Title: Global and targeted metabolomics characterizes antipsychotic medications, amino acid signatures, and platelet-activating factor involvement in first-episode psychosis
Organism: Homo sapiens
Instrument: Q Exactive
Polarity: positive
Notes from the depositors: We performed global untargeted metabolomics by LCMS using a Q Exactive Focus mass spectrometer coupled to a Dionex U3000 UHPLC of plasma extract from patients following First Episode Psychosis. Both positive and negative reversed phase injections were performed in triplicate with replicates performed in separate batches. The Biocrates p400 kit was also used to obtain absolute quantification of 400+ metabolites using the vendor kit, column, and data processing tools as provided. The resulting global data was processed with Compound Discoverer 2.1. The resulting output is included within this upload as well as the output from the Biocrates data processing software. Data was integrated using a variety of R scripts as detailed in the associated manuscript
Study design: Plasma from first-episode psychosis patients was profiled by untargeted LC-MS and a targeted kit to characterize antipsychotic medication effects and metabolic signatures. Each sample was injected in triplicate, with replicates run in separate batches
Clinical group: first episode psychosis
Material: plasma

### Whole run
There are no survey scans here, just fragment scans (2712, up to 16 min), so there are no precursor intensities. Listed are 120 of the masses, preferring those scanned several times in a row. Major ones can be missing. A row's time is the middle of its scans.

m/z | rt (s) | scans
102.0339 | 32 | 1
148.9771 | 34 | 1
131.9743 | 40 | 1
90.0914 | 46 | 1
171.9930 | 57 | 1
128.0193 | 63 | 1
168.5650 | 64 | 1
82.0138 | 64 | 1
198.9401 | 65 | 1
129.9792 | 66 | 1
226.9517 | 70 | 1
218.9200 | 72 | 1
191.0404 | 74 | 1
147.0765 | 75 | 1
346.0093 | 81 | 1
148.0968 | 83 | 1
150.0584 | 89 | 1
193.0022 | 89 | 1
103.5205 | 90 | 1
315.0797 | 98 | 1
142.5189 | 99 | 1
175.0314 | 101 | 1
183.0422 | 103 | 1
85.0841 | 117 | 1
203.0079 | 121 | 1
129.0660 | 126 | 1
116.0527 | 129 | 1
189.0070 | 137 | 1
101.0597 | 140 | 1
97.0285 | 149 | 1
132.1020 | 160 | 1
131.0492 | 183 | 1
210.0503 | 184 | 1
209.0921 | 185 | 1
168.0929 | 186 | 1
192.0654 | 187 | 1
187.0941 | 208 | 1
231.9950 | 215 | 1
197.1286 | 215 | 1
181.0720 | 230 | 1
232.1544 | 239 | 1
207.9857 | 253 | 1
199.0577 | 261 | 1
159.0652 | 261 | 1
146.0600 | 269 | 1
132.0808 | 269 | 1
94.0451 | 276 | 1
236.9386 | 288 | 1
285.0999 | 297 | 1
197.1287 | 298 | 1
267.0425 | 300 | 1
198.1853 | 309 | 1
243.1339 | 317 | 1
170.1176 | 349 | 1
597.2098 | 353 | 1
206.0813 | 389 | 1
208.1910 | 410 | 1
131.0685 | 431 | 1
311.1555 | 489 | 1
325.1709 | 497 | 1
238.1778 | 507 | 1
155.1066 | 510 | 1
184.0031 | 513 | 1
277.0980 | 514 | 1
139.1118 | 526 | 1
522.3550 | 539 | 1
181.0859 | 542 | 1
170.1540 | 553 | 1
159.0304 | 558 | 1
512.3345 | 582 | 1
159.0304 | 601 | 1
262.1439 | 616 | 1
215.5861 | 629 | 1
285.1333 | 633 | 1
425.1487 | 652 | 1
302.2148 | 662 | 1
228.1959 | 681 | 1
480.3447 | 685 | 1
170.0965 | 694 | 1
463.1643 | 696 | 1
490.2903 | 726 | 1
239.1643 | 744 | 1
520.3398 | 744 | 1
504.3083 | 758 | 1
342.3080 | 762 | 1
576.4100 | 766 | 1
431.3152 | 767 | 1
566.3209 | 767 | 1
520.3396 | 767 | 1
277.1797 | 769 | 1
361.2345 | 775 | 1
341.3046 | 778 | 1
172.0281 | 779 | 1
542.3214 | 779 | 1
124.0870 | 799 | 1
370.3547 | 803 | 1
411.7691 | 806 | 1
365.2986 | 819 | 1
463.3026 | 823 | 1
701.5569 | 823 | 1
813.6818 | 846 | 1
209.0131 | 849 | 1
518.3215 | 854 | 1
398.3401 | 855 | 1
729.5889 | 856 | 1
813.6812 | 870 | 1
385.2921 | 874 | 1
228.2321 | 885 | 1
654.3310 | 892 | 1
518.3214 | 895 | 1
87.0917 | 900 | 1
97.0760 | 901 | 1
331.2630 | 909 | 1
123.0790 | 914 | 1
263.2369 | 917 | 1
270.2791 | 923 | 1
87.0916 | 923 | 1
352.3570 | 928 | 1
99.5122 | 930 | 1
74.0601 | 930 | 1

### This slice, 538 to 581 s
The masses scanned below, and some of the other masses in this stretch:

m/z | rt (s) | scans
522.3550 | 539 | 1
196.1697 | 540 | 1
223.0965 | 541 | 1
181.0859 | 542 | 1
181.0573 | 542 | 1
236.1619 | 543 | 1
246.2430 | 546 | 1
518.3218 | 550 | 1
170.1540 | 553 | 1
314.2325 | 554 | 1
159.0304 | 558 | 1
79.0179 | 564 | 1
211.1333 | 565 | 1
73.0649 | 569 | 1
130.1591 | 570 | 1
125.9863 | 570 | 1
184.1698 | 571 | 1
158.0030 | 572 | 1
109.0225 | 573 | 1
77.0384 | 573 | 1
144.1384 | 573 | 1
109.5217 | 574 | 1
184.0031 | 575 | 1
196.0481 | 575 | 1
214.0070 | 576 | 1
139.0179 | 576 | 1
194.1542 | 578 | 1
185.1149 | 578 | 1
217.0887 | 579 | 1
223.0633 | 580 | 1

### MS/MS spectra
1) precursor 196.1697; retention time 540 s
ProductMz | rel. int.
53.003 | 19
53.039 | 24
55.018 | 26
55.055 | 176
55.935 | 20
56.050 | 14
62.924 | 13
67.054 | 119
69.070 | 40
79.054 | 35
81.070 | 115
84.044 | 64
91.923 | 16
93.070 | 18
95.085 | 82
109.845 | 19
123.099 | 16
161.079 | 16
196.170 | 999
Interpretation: Fragments: 95.085 C7H11+, 81.070 C6H9+, 67.054 C5H7+, 55.055 C4H7+. C12H22NO+; most likely C12H21NO as [M+H]+. No structure assigned. Estimated probability 0.73.
Candidates for C12H21NO [M+H]+, with the chance of each: 5-[(E)-oct-1-enyl]pyrrolidin-2-one, CCCCCCC=CC1CCC(=O)N1: 16%; other: 84%

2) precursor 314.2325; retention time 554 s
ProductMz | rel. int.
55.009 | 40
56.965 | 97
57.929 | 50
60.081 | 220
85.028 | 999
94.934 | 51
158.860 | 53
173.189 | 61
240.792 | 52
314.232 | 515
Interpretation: Assigned product ions: 85.028 C4H5O2+, 60.081 C3H10N+. Ion formula probably C17H32NO4+. Estimated probability 0.84. Likely class: Fatty Acyls.

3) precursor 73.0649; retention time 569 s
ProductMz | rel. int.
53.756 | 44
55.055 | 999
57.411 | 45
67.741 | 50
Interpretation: Mass differences fit H2O to 55.055. Ion formula C4H9O+; adduct and structure open. A better scan would help confirm this. Estimated probability 0.98.
Candidates for C4H8O [M+H]+, with the chance of each: 2-methylpropanal, CC(C)C=O: 10%; Butanone, CCC(C)=O: 5%; other: 85%

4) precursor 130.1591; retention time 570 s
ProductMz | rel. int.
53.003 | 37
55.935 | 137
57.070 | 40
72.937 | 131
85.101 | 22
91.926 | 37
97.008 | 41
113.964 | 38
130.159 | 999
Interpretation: Mass differences fit C2H7N to 85.101. Assigned product ions: 85.101 C6H13+, 57.070 C4H9+. Ion formula probably C8H20N+.

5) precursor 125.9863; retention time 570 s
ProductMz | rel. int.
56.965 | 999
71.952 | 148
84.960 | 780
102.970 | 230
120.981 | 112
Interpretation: Likely inorganic or metal-containing ion. Estimated probability 0.80.

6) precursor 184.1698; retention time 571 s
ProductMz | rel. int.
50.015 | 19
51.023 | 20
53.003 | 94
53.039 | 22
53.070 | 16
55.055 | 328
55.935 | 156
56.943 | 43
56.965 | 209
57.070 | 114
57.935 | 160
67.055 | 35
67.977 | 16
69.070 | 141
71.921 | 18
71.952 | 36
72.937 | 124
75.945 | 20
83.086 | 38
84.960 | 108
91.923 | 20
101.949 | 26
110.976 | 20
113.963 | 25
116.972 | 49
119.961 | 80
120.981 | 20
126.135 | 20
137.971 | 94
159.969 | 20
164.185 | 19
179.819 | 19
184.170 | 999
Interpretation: Peaks explained: 69.070 C5H9+, 57.070 C4H9+, 55.055 C4H7+, 53.003 C3HO+. Ion formula probably C11H22NO+.

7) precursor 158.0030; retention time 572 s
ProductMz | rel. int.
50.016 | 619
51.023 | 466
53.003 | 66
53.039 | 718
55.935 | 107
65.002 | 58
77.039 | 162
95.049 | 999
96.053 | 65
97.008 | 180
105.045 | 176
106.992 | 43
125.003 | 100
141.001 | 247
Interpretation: No formula scored well. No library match.

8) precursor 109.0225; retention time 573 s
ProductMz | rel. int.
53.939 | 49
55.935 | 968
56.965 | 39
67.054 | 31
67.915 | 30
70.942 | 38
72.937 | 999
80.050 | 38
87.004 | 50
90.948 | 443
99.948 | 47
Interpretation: Likely inorganic or metal-containing ion. Estimated probability 0.80.

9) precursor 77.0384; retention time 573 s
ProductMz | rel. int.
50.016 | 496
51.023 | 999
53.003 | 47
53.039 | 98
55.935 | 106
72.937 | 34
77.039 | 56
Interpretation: Ion formula probably C6H5+. Estimated probability 0.67.
Candidates for C6H6O [M+H-H2O]+, with the chance of each: Phenol, Oc1ccccc1: 40%; other: 60%

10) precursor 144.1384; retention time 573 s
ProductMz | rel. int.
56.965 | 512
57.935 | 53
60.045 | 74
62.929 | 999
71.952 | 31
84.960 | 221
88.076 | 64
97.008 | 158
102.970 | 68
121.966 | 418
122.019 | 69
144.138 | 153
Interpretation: Ion formula C8H18NO+; adduct and structure open. Much of the strong signal is not assigned to this ion.

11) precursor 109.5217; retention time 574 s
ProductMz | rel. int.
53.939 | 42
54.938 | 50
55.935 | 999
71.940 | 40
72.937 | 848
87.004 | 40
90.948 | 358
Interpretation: Likely inorganic or metal-containing ion. Estimated probability 0.80.

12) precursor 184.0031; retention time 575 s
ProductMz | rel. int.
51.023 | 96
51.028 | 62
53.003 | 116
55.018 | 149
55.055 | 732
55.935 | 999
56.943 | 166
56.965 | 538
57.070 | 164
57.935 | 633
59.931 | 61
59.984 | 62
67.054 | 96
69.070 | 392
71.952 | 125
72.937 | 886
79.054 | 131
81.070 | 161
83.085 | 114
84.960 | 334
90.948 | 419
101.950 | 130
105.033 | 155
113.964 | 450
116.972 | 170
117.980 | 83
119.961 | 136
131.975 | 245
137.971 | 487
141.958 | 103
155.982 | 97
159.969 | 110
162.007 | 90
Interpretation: Likely inorganic or metal-containing ion. Estimated probability 0.80.

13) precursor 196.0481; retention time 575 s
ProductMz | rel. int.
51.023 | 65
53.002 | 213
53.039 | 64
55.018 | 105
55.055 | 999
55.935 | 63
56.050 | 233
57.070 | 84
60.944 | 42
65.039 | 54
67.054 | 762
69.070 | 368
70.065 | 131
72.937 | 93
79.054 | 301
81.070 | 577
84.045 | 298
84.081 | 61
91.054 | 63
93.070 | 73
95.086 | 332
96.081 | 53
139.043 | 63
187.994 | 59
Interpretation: Small ions: 84.045 C4H6NO+, 56.050 C3H6N+, 55.018 C3H3O+, 53.039 C4H5+, 51.023 C4H3+. Possible markers: 84.045 (glutamate or glutamine fragment). No formula scored well. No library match.

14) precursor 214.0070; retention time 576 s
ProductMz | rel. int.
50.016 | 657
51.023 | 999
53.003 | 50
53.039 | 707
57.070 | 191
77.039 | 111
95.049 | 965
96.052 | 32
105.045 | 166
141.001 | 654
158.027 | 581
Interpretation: No formula scored well. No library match.

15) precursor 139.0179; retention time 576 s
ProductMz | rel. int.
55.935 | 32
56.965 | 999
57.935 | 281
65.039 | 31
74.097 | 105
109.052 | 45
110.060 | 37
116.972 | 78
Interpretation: Likely inorganic or metal-containing ion. Estimated probability 0.80.

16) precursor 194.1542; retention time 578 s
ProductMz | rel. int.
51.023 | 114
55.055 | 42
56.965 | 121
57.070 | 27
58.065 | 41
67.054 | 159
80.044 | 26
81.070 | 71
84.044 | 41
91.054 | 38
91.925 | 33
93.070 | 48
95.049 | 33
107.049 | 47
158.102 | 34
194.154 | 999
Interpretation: Assigned product ions: 93.070 C7H9+, 81.070 C6H9+, 67.054 C5H7+, 51.023 C4H3+. Ion formula probably C12H20NO+. Estimated probability 0.83.

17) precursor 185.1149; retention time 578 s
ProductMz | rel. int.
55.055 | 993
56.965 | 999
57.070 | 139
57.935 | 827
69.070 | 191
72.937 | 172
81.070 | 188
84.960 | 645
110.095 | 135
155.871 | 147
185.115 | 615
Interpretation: Ion formula probably C8H18NaO3+. A better scan would help confirm this.

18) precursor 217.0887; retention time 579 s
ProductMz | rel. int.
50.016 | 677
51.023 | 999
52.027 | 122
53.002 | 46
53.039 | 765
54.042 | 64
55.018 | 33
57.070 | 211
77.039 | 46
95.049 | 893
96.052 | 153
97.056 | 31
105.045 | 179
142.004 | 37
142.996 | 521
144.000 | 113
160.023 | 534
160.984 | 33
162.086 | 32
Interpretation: Small ions: 57.070 C4H9+, 53.039 C4H5+, 51.023 C4H3+. Ranked ion formulas (unconfirmed): C10H17O3S+ 0.19. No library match.

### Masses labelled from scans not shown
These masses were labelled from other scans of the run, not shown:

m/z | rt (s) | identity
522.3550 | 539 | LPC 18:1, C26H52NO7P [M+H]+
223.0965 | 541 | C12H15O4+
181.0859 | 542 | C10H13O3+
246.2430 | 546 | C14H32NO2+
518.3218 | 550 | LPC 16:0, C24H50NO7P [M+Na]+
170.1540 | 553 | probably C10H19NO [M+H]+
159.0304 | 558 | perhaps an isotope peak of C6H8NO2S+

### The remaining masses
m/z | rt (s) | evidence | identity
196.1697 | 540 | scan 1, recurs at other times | probably C12H21NO [M+H]+ (perhaps background, or a peak's tail)
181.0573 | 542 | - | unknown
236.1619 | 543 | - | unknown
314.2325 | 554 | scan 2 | tentatively C17H32NO4+
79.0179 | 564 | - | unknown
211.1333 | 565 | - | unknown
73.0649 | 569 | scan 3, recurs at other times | probably C4H9O+ (perhaps background, or a peak's tail)
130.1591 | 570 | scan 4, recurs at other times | tentatively C8H20N+ (perhaps background, or a peak's tail)
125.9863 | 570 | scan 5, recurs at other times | probably an inorganic or metal-containing ion (perhaps background, or a peak's tail)
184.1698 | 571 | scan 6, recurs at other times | tentatively C11H22NO+ (perhaps background, or a peak's tail)
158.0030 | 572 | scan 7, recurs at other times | unknown (perhaps background, or a peak's tail)
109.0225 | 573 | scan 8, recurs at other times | probably an inorganic or metal-containing ion (perhaps background, or a peak's tail)
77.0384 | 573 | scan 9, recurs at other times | tentatively C6H5+ (perhaps background, or a peak's tail)
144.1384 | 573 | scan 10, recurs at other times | probably C8H18NO+ (the spectrum may be mixed) (perhaps background, or a peak's tail)
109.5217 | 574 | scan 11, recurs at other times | probably an inorganic or metal-containing ion (perhaps background, or a peak's tail)
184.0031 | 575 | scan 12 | probably an inorganic or metal-containing ion
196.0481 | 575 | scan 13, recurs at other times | unknown (perhaps background, or a peak's tail)
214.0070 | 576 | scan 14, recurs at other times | unknown (perhaps background, or a peak's tail)
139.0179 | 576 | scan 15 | probably an inorganic or metal-containing ion
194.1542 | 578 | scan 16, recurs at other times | tentatively C12H20NO+ (perhaps background, or a peak's tail)
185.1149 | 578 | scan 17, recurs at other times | tentatively C8H18NaO3+ (perhaps background, or a peak's tail)
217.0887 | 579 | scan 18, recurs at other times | unknown (perhaps background, or a peak's tail)
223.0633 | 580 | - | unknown